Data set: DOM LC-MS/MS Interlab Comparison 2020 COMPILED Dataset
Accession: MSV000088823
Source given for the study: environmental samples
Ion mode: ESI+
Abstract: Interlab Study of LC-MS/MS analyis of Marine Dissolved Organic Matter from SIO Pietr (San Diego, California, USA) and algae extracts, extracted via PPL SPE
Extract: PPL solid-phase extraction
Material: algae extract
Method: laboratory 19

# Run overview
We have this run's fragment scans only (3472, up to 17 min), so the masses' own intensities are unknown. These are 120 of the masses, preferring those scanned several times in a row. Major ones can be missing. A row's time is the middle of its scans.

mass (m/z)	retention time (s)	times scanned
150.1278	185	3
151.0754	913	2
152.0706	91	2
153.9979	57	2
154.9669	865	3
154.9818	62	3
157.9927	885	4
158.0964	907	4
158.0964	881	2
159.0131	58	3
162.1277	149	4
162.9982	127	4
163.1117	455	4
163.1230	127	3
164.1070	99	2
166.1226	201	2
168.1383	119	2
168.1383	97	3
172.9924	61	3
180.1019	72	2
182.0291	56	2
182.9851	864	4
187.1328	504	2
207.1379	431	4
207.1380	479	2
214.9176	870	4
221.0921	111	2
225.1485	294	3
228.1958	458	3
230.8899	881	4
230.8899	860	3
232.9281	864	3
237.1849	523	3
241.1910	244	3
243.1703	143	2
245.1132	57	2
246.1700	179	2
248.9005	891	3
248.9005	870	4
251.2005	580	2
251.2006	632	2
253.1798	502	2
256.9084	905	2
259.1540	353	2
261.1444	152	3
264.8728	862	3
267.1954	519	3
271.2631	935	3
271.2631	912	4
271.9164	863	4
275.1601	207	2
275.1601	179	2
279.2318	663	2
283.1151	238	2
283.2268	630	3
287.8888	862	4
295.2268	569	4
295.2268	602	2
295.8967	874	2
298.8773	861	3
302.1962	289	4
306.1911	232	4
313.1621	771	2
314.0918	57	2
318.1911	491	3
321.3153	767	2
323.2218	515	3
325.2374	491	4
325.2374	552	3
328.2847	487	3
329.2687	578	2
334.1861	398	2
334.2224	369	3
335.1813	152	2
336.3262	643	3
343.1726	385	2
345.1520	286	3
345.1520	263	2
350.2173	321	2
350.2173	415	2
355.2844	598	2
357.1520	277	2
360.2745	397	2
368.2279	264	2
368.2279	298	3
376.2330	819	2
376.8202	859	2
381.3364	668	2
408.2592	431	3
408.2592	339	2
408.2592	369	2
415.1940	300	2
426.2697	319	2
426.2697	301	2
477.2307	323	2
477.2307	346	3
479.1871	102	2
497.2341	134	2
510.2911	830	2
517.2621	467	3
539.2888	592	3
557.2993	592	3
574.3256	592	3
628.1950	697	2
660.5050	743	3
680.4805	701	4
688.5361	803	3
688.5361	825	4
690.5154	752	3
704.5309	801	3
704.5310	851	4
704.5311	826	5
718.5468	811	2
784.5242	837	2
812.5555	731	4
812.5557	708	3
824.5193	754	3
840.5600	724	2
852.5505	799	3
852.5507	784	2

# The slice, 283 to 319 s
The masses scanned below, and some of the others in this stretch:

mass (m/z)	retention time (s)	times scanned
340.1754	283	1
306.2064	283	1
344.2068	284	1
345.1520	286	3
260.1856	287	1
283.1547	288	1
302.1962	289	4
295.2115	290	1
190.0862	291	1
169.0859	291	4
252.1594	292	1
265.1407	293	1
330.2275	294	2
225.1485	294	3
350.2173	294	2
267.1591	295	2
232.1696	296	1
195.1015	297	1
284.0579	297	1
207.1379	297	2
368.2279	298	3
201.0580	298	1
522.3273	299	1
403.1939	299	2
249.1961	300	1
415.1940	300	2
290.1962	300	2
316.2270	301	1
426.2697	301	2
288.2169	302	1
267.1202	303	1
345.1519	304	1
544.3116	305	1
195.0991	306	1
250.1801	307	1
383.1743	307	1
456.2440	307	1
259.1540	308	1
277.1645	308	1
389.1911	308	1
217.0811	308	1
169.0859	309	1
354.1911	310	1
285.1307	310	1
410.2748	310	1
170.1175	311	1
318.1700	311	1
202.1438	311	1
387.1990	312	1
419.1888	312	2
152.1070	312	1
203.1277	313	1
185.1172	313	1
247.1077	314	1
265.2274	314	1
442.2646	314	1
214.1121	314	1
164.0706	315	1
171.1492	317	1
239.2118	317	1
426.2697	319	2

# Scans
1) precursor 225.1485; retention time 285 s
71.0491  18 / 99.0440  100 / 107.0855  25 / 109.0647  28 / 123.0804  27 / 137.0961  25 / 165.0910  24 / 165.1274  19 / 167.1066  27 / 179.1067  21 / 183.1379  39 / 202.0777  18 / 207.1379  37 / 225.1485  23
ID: Likely formula C13H20O3 ([M+H]+, ion C13H21O3+).
Peak assignments:
  71.0491 C4H7O+ (loss of C9H14O2)
  99.0440 C5H7O2+ (loss of C8H14O)
  107.0855 C8H11+ (loss of C5H10O3)
  109.0647 C7H9O+ (loss of C6H12O2)
  165.0910 C10H13O2+ (loss of C3H8O)
  165.1274 C11H17O+ (loss of C2H4O2)
  167.1066 C10H15O2+ (loss of C3H6O)
  179.1067 C11H15O2+ (loss of C2H6O)
  183.1379 C11H19O2+ (loss of C2H2O)
  207.1379 C13H19O2+ (loss of H2O)
  225.1485 C13H21O3+ (precursor)

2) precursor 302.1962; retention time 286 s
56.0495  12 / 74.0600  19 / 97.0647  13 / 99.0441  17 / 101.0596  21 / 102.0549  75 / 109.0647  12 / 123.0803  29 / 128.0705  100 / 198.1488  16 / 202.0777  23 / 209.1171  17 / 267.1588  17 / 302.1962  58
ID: Composition C15H28NO5+; not identified further.
Peak assignments:
  97.0647 C6H9O+
  99.0441 C5H7O2+
  101.0596 C5H9O2+
  109.0647 C7H9O+ (loss of C8H19NO4)
  198.1488 C11H20NO2+ (loss of C4H8O3)
  209.1171 C12H17O3+
  267.1588 C15H23O4+ (loss of H2O + NH3)
  302.1962 C15H28NO5+ (precursor)

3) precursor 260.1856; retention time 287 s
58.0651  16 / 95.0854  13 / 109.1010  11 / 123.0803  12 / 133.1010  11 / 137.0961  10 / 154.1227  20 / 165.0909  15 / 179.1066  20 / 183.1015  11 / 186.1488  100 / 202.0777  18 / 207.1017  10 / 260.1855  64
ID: Composition C13H26NO4+; not identified further. A better scan would help confirm this.
Peak assignments:
  58.0651 C3H8N+
  95.0854 C7H11+ (loss of C6H15NO4)
  109.1010 C8H13+ (loss of C5H13NO4)
  133.1010 C10H13+
  154.1227 C9H16NO+ (loss of C4H10O3)
  165.0909 C10H13O2+
  179.1066 C11H15O2+
  183.1015 C10H15O3+
  186.1488 C10H20NO2+ (loss of C3H6O2)
  260.1855 C13H26NO4+ (precursor)
Possible structures for C13H26NO4 [M]+ (probability):
  [4-carboxy-3-(3-methylbutanoyloxy)butyl]-trimethylazanium, CC(C)CC(=O)OC(CC[N+](C)(C)C)CC(=O)O: 0.07
  (4-carboxy-3-pentanoyloxybutyl)-trimethylazanium, CCCCC(=O)OC(CC[N+](C)(C)C)CC(=O)O: 0.04
  none of these: 0.89

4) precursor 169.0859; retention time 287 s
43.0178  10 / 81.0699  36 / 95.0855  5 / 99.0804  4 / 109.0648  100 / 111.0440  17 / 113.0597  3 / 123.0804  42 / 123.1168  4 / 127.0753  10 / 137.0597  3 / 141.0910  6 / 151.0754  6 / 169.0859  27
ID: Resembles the [M+H-H2O]+ spectrum of Vanylglycol (COc1cc(C(O)CO)ccc1O, m/z 167.0703); the precursor differs by +H2. Ion formula C9H13O3+. The link is tentative.
Peak assignments:
  81.0699 C6H9+ (loss of C3H4O3)
  109.0648 C7H9O+ (loss of C2H4O2)
  111.0440 C6H7O2+ (loss of C3H6O)
  113.0597 C6H9O2+ (loss of C3H4O)
  127.0753 C7H11O2+ (loss of C2H2O)
  137.0597 C8H9O2+ (loss of CH4O)
  151.0754 C9H11O2+ (loss of H2O)
  169.0859 C9H13O3+ (precursor)

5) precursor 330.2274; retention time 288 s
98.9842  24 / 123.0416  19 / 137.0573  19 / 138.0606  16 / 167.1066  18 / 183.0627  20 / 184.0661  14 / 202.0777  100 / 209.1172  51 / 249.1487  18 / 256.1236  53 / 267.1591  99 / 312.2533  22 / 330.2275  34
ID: Likely formula C17H28O5 ([M+NH4]+, ion C17H32NO5+).

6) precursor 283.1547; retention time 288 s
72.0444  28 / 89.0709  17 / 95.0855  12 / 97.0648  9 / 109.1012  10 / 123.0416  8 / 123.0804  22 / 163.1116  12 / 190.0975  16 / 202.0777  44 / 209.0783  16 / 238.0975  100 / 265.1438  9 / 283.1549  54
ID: Composition C15H23O5+; not identified further. A better scan would help confirm this. Much of the strong signal is not assigned to this ion.

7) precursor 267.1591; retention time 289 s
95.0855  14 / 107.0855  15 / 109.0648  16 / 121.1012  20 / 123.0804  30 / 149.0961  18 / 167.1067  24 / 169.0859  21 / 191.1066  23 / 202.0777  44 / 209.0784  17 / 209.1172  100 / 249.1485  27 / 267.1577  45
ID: Likely formula C15H22O4 ([M+H]+, ion C15H23O4+).
Peak assignments:
  95.0855 C7H11+ (loss of C8H12O4)
  107.0855 C8H11+ (loss of C7H12O4)
  109.0648 C7H9O+ (loss of C8H14O3)
  149.0961 C10H13O+ (loss of C5H10O3)
  167.1067 C10H15O2+ (loss of C5H8O2)
  169.0859 C9H13O3+ (loss of C6H10O)
  191.1066 C12H15O2+ (loss of C3H8O2)
  209.1172 C12H17O3+ (loss of C3H6O)
  249.1485 C15H21O3+ (loss of H2O)
  267.1577 C15H23O4+ (precursor)

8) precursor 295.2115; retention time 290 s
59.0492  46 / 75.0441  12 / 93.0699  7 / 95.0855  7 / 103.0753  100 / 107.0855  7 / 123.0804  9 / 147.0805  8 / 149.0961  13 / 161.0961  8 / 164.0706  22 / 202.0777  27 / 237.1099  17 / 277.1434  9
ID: Ion formula probably C14H31O6+.
Peak assignments:
  59.0492 C3H7O+
  75.0441 C3H7O2+
  93.0699 C7H9+
  95.0855 C7H11+
  103.0753 C5H11O2+ (loss of C9H20O4)
  107.0855 C8H11+
  147.0805 C10H11O+
  149.0961 C10H13O+
  161.0961 C11H13O+

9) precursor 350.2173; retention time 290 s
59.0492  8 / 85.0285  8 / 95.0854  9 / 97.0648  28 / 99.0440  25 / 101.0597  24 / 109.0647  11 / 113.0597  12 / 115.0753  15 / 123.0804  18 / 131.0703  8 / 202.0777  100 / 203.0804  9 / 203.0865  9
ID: Likely formula C16H28O7 ([M+NH4]+, ion C16H32NO7+).
Peak assignments:
  59.0492 C3H7O+
  85.0285 C4H5O2+
  95.0854 C7H11+
  97.0648 C6H9O+
  99.0440 C5H7O2+
  101.0597 C5H9O2+
  109.0647 C7H9O+
  113.0597 C6H9O2+
  115.0753 C6H11O2+
  131.0703 C6H11O3+

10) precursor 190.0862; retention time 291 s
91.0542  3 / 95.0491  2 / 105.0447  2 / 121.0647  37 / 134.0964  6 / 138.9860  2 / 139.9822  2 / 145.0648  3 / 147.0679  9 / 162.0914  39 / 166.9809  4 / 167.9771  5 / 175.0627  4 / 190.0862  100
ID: Composition C11H12NO2+; not identified further.
Peak assignments:
  91.0542 C7H7+ (loss of C4H5NO2)
  95.0491 C6H7O+ (loss of C5H5NO)
  121.0647 C8H9O+ (loss of C3H3NO)
  134.0964 C9H12N+ (loss of C2O2)
  145.0648 C10H9O+ (loss of CH3NO)
  147.0679 C9H9NO+•
  162.0914 C10H12NO+ (loss of CO)
  190.0862 C11H12NO2+ (precursor)

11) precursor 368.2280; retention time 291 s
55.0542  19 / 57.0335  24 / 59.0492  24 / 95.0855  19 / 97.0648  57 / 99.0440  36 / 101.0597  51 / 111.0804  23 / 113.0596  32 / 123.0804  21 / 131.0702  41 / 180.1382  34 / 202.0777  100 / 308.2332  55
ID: Ion formula probably C16H34NO8+.
Peak assignments:
  55.0542 C4H7+
  57.0335 C3H5O+
  59.0492 C3H7O+
  95.0855 C7H11+
  97.0648 C6H9O+
  99.0440 C5H7O2+
  101.0597 C5H9O2+
  111.0804 C7H11O+
  113.0596 C6H9O2+
  131.0702 C6H11O3+
  180.1382 C11H18NO+

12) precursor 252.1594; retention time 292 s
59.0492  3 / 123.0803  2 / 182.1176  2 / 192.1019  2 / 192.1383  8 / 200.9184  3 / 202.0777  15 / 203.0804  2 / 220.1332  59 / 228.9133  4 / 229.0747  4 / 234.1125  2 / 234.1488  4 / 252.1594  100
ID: Likely formula C14H21NO3 ([M+H]+, ion C14H22NO3+).
Peak assignments:
  59.0492 C3H7O+ (loss of C11H15NO2)
  192.1383 C12H18NO+ (loss of C2H4O2)
  220.1332 C13H18NO2+ (loss of CH4O)
  234.1488 C14H20NO2+ (loss of H2O)
  252.1594 C14H22NO3+ (precursor)
Possible structures for C14H21NO3 [M+H]+ (probability):
  COC(=O)CCCCCCCc1ccc(O)cn1 (in silico): 0.10
  none of these: 0.90

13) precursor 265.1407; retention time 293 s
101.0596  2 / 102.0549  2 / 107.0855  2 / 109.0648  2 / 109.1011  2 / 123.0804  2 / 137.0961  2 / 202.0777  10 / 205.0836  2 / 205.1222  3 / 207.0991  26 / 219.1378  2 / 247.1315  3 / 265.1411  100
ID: Likely formula C13H22O4 ([M+Na]+, ion C13H22NaO4+). A better scan would help confirm this.
Peak assignments:
  101.0596 C5H9O2+ (loss of C8H13NaO2)
  107.0855 C8H11+ (loss of C5H11NaO4)
  109.0648 C7H9O+ (loss of C6H13NaO3)
  109.1011 C8H13+ (loss of C5H9NaO4)
  205.0836 C10H14NaO3+ (loss of C3H8O)
  205.1222 C13H17O2+
  207.0991 C10H16NaO3+ (loss of C3H6O)
  265.1411 C13H22NaO4+ (precursor)

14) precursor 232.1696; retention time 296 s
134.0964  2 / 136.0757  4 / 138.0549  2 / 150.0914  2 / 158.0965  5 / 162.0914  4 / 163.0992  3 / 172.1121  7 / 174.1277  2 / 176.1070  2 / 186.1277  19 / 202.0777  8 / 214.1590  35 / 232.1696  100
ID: Likely formula C15H21NO ([M+H]+, ion C15H22NO+).
Peak assignments:
  134.0964 C9H12N+ (loss of C6H10O)
  136.0757 C8H10NO+ (loss of C7H12)
  150.0914 C9H12NO+ (loss of C6H10)
  158.0965 C11H12N+ (loss of C4H10O)
  162.0914 C10H12NO+ (loss of C5H10)
  172.1121 C12H14N+ (loss of C3H8O)
  174.1277 C12H16N+ (loss of C3H6O)
  176.1070 C11H14NO+ (loss of C4H8)
  186.1277 C13H16N+ (loss of C2H6O)
  214.1590 C15H20N+ (loss of H2O)
  232.1696 C15H22NO+ (precursor)

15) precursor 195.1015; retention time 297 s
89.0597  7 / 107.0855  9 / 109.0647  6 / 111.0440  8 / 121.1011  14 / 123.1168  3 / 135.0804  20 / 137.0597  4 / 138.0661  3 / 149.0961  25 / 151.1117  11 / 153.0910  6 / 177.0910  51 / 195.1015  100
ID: Composition C11H15O3+; not identified further.
Peak assignments:
  107.0855 C8H11+ (loss of C3H4O3)
  109.0647 C7H9O+ (loss of C4H6O2)
  111.0440 C6H7O2+ (loss of C5H8O)
  135.0804 C9H11O+ (loss of C2H4O2)
  137.0597 C8H9O2+ (loss of C3H6O)
  149.0961 C10H13O+ (loss of CH2O2)
  151.1117 C10H15O+ (loss of CO2)
  153.0910 C9H13O2+ (loss of C2H2O)
  177.0910 C11H13O2+ (loss of H2O)
  195.1015 C11H15O3+ (precursor)

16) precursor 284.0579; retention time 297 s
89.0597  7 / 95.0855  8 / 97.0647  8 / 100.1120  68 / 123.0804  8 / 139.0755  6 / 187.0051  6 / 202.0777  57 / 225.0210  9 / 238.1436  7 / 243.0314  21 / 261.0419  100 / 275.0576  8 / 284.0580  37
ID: Small ions: 139.0755 C8H11O2+, 97.0647 C6H9O+, 95.0855 C7H11+, 89.0597 C4H9O2+. Formula: undetermined. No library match.

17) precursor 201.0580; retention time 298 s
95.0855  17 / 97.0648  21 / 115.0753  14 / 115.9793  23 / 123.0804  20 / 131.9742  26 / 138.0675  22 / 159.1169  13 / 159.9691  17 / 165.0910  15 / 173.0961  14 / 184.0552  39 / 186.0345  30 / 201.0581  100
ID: Likely formula C9H12O3S ([M+H]+, ion C9H13O3S+).
Peak assignments:
  95.0855 C7H11+ (loss of C2H2O3S)
  97.0648 C6H9O+ (loss of C3H4O2S)
  115.0753 C6H11O2+ (loss of C3H2OS)
  138.0675 C8H10O2+•
  184.0552 C9H12O2S+•
  186.0345 C8H10O3S+•
  201.0581 C9H13O3S+ (precursor)

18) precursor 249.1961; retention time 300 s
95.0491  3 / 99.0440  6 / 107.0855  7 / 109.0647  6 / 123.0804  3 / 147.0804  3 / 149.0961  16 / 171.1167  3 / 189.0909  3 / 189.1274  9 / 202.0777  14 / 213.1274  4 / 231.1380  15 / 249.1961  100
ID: Elutes with scan 14, and together they fit one molecule, C15H21NO, as [M+H]+ there and [M+NH4]+ here. That would make the ion C15H25N2O+.
Peak assignments:
  95.0491 C6H7O+ (loss of C9H18N2)
  107.0855 C8H11+ (loss of C7H14N2O)
  109.0647 C7H9O+ (loss of C8H16N2)
  147.0804 C10H11O+ (loss of C5H14N2)
  149.0961 C10H13O+ (loss of C5H12N2)
  171.1167 C13H15+
  189.1274 C13H17O+ (loss of C2H8N2)
  249.1961 C15H25N2O+ (precursor)

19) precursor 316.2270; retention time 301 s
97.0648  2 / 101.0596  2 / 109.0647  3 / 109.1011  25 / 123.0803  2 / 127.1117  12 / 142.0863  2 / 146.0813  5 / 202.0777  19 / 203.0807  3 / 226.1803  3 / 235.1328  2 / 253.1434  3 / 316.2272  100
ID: Ion formula probably C20H30NO2+.
Peak assignments:
  97.0648 C6H9O+
  101.0596 C5H9O2+
  109.0647 C7H9O+
  109.1011 C8H13+
  127.1117 C8H15O+ (loss of C12H15NO)
  142.0863 C7H12NO2+ (loss of C13H18)
  226.1803 C13H24NO2+ (loss of C7H6)
  316.2272 C20H30NO2+ (precursor)

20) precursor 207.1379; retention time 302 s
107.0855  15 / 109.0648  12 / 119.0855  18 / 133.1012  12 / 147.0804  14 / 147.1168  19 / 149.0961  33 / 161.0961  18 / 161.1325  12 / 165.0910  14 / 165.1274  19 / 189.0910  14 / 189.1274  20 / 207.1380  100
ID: This mass peaks at the same time as that of scan 1, and the two masses fit one molecule, C13H20O3, as [M+H]+ there and [M+H-H2O]+ here. The ion is then C13H19O2+.
Peak assignments:
  107.0855 C8H11+ (loss of C5H8O2)
  109.0648 C7H9O+ (loss of C6H10O)
  119.0855 C9H11+ (loss of C4H8O2)
  133.1012 C10H13+ (loss of C3H6O2)
  147.0804 C10H11O+ (loss of C3H8O)
  147.1168 C11H15+ (loss of C2H4O2)
  149.0961 C10H13O+ (loss of C3H6O)
  161.0961 C11H13O+ (loss of C2H6O)
  161.1325 C12H17+ (loss of CH2O2)
  165.0910 C10H13O2+ (loss of C3H6)
  165.1274 C11H17O+ (loss of C2H2O)
  189.1274 C13H17O+ (loss of H2O)
  207.1380 C13H19O2+ (precursor)

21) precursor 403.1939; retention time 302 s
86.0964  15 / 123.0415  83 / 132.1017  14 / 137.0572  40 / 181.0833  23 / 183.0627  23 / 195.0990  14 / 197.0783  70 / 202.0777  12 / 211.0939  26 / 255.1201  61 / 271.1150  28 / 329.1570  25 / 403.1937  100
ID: Small ions: 132.1017 C6H14NO2+, 86.0964 C5H12N+. Possible markers: 86.0964 (leucine or isoleucine immonium). Formula: undetermined. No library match.

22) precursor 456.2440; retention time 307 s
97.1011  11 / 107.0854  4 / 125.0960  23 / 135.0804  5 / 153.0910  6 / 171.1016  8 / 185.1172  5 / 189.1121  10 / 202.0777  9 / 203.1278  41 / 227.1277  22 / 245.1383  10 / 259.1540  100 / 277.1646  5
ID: Likely formula C19H34O11 ([M+NH4]+, ion C19H38NO11+). Class: Glycerolipids.
Peak assignments:
  97.1011 C7H13+
  107.0854 C8H11+
  135.0804 C9H11O+
  153.0910 C9H13O2+
  171.1016 C9H15O3+
  185.1172 C10H17O3+
  189.1121 C9H17O4+
  203.1278 C10H19O4+
  227.1277 C12H19O4+
  245.1383 C12H21O5+
  259.1540 C13H23O5+ (loss of C6H15NO6)
  277.1646 C13H25O6+ (loss of C6H13NO5)

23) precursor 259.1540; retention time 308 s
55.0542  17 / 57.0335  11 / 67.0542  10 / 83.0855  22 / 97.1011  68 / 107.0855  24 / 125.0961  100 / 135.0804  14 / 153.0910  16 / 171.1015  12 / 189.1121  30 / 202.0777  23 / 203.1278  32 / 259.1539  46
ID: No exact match. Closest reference: Diethyl 2-methyl-3-oxosuccinate, CCOC(=O)C(=O)C(C)C(=O)OCC ([M+H]+ 203.0914), shifted by +56.0626 (+C4H8). Ion C13H23O5+, neutral C13H22O5. The link is tentative.
Peak assignments:
  55.0542 C4H7+
  57.0335 C3H5O+
  67.0542 C5H7+ (loss of C8H16O5)
  83.0855 C6H11+ (loss of C7H12O5)
  97.1011 C7H13+ (loss of C6H10O5)
  107.0855 C8H11+ (loss of C5H12O5)
  135.0804 C9H11O+
  153.0910 C9H13O2+ (loss of C4H10O3)
  203.1278 C10H19O4+ (loss of C3H4O)
  259.1539 C13H23O5+ (precursor)

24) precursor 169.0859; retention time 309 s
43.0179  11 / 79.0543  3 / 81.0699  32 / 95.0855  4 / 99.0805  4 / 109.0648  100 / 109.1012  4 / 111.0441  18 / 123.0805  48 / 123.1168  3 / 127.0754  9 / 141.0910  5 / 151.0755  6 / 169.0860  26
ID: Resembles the [M+H-H2O]+ spectrum of Vanylglycol (COc1cc(C(O)CO)ccc1O, m/z 167.0703); the precursor differs by +H2. That gives C9H13O3+. The formula is firmer than the structure.
Peak assignments:
  79.0543 C6H7+ (loss of C3H6O3)
  81.0699 C6H9+ (loss of C3H4O3)
  109.0648 C7H9O+ (loss of C2H4O2)
  111.0441 C6H7O2+ (loss of C3H6O)
  127.0754 C7H11O2+ (loss of C2H2O)
  151.0755 C9H11O2+ (loss of H2O)
  169.0860 C9H13O3+ (precursor)

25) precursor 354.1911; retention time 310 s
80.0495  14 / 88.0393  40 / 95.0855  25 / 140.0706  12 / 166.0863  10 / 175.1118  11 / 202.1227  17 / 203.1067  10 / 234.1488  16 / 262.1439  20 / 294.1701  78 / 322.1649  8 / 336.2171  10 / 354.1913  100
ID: Likely formula C18H27NO6 ([M+H]+, ion C18H28NO6+).
Peak assignments:
  80.0495 C5H6N+
  88.0393 C3H6NO2+
  95.0855 C7H11+
  140.0706 C7H10NO2+
  166.0863 C9H12NO2+ (loss of C9H16O4)
  175.1118 C12H15O+ (loss of C6H13NO5)
  202.1227 C13H16NO+ (loss of C5H12O5)
  203.1067 C13H15O2+ (loss of C5H13NO4)
  234.1488 C14H20NO2+ (loss of C4H8O4)
  262.1439 C15H20NO3+ (loss of C3H8O3)
  294.1701 C16H24NO4+ (loss of C2H4O2)
  322.1649 C17H24NO5+ (loss of CH4O)
  354.1913 C18H28NO6+ (precursor)
Possible structures for C18H27NO6 [M+H]+ (probability):
  COC(=O)CC1C(C(C)=CC=CC(C)C(=O)OC)CNC1C(=O)OC (in silico): 0.14
  none of these: 0.86

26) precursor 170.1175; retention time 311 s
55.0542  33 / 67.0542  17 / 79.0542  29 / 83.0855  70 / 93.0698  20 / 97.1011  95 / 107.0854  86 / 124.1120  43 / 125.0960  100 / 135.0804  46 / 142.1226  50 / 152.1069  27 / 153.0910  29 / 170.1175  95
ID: Composition C9H16NO2+; not identified further. Possibly formed in the source.
Peak assignments:
  55.0542 C4H7+ (loss of C5H9NO2)
  67.0542 C5H7+ (loss of C4H9NO2)
  79.0542 C6H7+ (loss of C3H9NO2)
  83.0855 C6H11+ (loss of C3H5NO2)
  93.0698 C7H9+ (loss of C2H7NO2)
  97.1011 C7H13+ (loss of C2H3NO2)
  107.0854 C8H11+ (loss of CH5NO2)
  124.1120 C8H14N+ (loss of CH2O2)
  135.0804 C9H11O+ (loss of H2O + NH3)
  142.1226 C8H16NO+ (loss of CO)
  152.1069 C9H14NO+ (loss of H2O)
  153.0910 C9H13O2+ (loss of NH3)
  170.1175 C9H16NO2+ (precursor)

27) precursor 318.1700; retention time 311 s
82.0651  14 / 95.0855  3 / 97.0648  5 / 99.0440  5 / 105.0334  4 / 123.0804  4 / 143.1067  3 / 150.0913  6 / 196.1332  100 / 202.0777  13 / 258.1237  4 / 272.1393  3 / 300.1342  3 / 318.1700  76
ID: Formula C18H23NO4, ion [M+H]+. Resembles cocaethylene (CCOC(=O)C1C(OC(=O)c2ccccc2)CC2CCC1N2C) but not peak for peak; possibly an isomer. Compound class: Benzenoids > Benzene and substituted derivatives.
Peak assignments:
  82.0651 C5H8N+
  105.0334 C7H5O+
  150.0913 C9H12NO+ (loss of C9H12O3)
  196.1332 C11H18NO2+ (loss of C7H6O2)
  318.1700 C18H24NO4+ (precursor)

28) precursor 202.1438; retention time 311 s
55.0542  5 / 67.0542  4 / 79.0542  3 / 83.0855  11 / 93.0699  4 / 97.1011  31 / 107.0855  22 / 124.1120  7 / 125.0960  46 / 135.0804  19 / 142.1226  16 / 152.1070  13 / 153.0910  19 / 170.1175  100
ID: Composition C10H20NO3+; not identified further. Class: Fatty Acyls.
Peak assignments:
  55.0542 C4H7+ (loss of C6H13NO3)
  83.0855 C6H11+ (loss of C4H9NO3)
  97.1011 C7H13+ (loss of C3H7NO3)
  107.0855 C8H11+
  124.1120 C8H14N+ (loss of C2H6O3)
  135.0804 C9H11O+
  142.1226 C8H16NO+ (loss of C2H4O2)
  152.1070 C9H14NO+
  153.0910 C9H13O2+
  170.1175 C9H16NO2+ (loss of CH4O)

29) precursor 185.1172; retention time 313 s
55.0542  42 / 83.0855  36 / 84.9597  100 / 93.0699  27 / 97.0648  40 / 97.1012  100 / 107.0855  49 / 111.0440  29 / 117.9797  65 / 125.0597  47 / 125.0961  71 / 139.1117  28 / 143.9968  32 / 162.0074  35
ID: Composition C10H17O3+; not identified further.
Peak assignments:
  55.0542 C4H7+ (loss of C6H10O3)
  83.0855 C6H11+ (loss of C4H6O3)
  93.0699 C7H9+ (loss of C3H8O3)
  97.0648 C6H9O+ (loss of C4H8O2)
  97.1012 C7H13+ (loss of C3H4O3)
  107.0855 C8H11+ (loss of C2H6O3)
  111.0440 C6H7O2+ (loss of C4H10O)
  125.0597 C7H9O2+ (loss of C3H8O)
  139.1117 C9H15O+ (loss of CH2O2)

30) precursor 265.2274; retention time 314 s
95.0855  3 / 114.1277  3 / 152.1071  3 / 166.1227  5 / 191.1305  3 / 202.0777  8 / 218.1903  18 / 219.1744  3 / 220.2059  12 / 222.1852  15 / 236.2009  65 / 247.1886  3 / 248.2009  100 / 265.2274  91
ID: Composition C16H29N2O+; not identified further.
Peak assignments:
  166.1227 C10H16NO+ (loss of C6H13N)
  218.1903 C15H24N+ (loss of CH5NO)
  220.2059 C15H26N+ (loss of CH3NO)
  222.1852 C14H24NO+ (loss of C2H5N)
  236.2009 C15H26NO+ (loss of CH3N)
  248.2009 C16H26NO+ (loss of NH3)
  265.2274 C16H29N2O+ (precursor)

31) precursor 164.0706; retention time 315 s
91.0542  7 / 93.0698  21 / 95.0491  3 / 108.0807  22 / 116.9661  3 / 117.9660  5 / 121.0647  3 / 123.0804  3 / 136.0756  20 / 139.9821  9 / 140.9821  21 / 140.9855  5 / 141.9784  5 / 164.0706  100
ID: Composition C9H10NO2+; not identified further.
Peak assignments:
  91.0542 C7H7+ (loss of C2H3NO2)
  93.0698 C7H9+ (loss of C2HNO2)
  95.0491 C6H7O+ (loss of C3H3NO)
  108.0807 C7H10N+ (loss of C2O2)
  121.0647 C8H9O+ (loss of HNCO)
  136.0756 C8H10NO+ (loss of CO)
  164.0706 C9H10NO2+ (precursor)

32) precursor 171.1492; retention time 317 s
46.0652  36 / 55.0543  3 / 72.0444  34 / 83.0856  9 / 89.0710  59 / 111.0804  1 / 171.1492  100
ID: [M+H]+ of C9H18N2O: 3-Cyclohexyl-1,1-dimethylurea, CN(C)C(=O)NC1CCCCC1. Class: Organic carbonic acids and derivatives.
Peak assignments:
  46.0652 C2H8N+ (loss of C7H11NO)
  55.0543 C4H7+ (loss of C5H12N2O)
  72.0444 C3H6NO+ (loss of C6H13N)
  83.0856 C6H11+ (*C1CCCCC1)
  89.0710 C3H9N2O+ (loss of C6H10)
  171.1492 C9H19N2O+ (precursor)
Possible structures for C9H18N2O [M+H]+ (probability):
  3-Cyclohexyl-1,1-dimethylurea, CN(C)C(=O)NC1CCCCC1: 0.92
  none of these: 0.08

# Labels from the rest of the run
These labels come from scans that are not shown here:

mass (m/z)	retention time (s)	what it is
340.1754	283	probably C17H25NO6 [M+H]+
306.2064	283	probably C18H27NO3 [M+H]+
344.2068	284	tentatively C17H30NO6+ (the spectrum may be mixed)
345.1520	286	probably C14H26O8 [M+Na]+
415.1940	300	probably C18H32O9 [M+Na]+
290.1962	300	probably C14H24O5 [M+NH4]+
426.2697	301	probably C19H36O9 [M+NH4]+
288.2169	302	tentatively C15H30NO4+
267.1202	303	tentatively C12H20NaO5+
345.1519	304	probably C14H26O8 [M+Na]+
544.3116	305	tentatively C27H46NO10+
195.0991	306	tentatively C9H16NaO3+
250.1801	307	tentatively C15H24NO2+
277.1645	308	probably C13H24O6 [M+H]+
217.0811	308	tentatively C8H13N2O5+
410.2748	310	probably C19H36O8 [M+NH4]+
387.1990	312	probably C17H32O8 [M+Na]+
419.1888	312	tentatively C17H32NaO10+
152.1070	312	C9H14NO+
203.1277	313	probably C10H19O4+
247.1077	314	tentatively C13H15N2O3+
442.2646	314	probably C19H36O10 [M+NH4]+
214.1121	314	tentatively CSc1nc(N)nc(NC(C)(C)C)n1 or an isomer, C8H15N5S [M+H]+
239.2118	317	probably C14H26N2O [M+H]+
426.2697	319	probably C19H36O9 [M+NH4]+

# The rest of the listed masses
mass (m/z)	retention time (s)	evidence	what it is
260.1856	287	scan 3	probably C13H26NO4+
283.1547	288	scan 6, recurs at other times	probably C15H23O5+ (the spectrum may be mixed) (perhaps background, or a peak's tail)
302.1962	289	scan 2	C15H28NO5+
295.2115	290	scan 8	tentatively C14H31O6+
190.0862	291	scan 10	C11H12NO2+
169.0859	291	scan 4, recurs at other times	C9H13O3+ (perhaps background, or a peak's tail)
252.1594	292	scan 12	probably C14H21NO3 [M+H]+
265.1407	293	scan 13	probably C13H22O4 [M+Na]+
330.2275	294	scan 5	probably C17H28O5 [M+NH4]+
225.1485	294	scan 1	probably C13H20O3 [M+H]+
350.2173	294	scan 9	probably C16H28O7 [M+NH4]+
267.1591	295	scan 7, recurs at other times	probably C15H22O4 [M+H]+ (perhaps background, or a peak's tail)
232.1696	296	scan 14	probably C15H21NO [M+H]+
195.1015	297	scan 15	C11H15O3+
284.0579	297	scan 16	not assigned
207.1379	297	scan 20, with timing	probably [M+H-H2O]+ of the molecule that gives 225.1485 (C13H20O3)
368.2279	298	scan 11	tentatively C16H34NO8+
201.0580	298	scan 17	probably C9H12O3S [M+H]+
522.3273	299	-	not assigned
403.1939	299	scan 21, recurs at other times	not assigned (perhaps background, or a peak's tail)
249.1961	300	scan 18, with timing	probably [M+NH4]+ of the molecule that gives 232.1696 (C15H21NO)
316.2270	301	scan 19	tentatively C20H30NO2+
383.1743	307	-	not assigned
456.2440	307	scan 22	probably C19H34O11 [M+NH4]+
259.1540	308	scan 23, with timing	probably [M+H-H2O]+ of the molecule that gives 277.1645 (C13H24O6)
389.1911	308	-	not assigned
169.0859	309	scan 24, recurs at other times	C9H13O3+ (perhaps background, or a peak's tail)
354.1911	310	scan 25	probably C18H27NO6 [M+H]+
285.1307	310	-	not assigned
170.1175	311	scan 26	C9H16NO2+
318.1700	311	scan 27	tentatively cocaethylene or an isomer, C18H23NO4 [M+H]+
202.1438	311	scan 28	C10H20NO3+
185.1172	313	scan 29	C10H17O3+
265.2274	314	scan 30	C16H29N2O+
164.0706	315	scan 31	C9H10NO2+
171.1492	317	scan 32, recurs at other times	3-Cyclohexyl-1,1-dimethylurea, C9H18N2O [M+H]+ (perhaps background, or a peak's tail)

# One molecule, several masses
- At 294 s, 2 masses probably come from one molecule, C13H20O3: 225.1485 [M+H]+ and 207.1379 [M+H-H2O]+.
- At 296 s, 2 masses probably come from one molecule, C15H21NO: 232.1696 [M+H]+ and 249.1961 [M+NH4]+.
- At 308 s, 2 masses probably come from one molecule, C13H24O6: 277.1645 [M+H]+ and 259.1540 [M+H-H2O]+.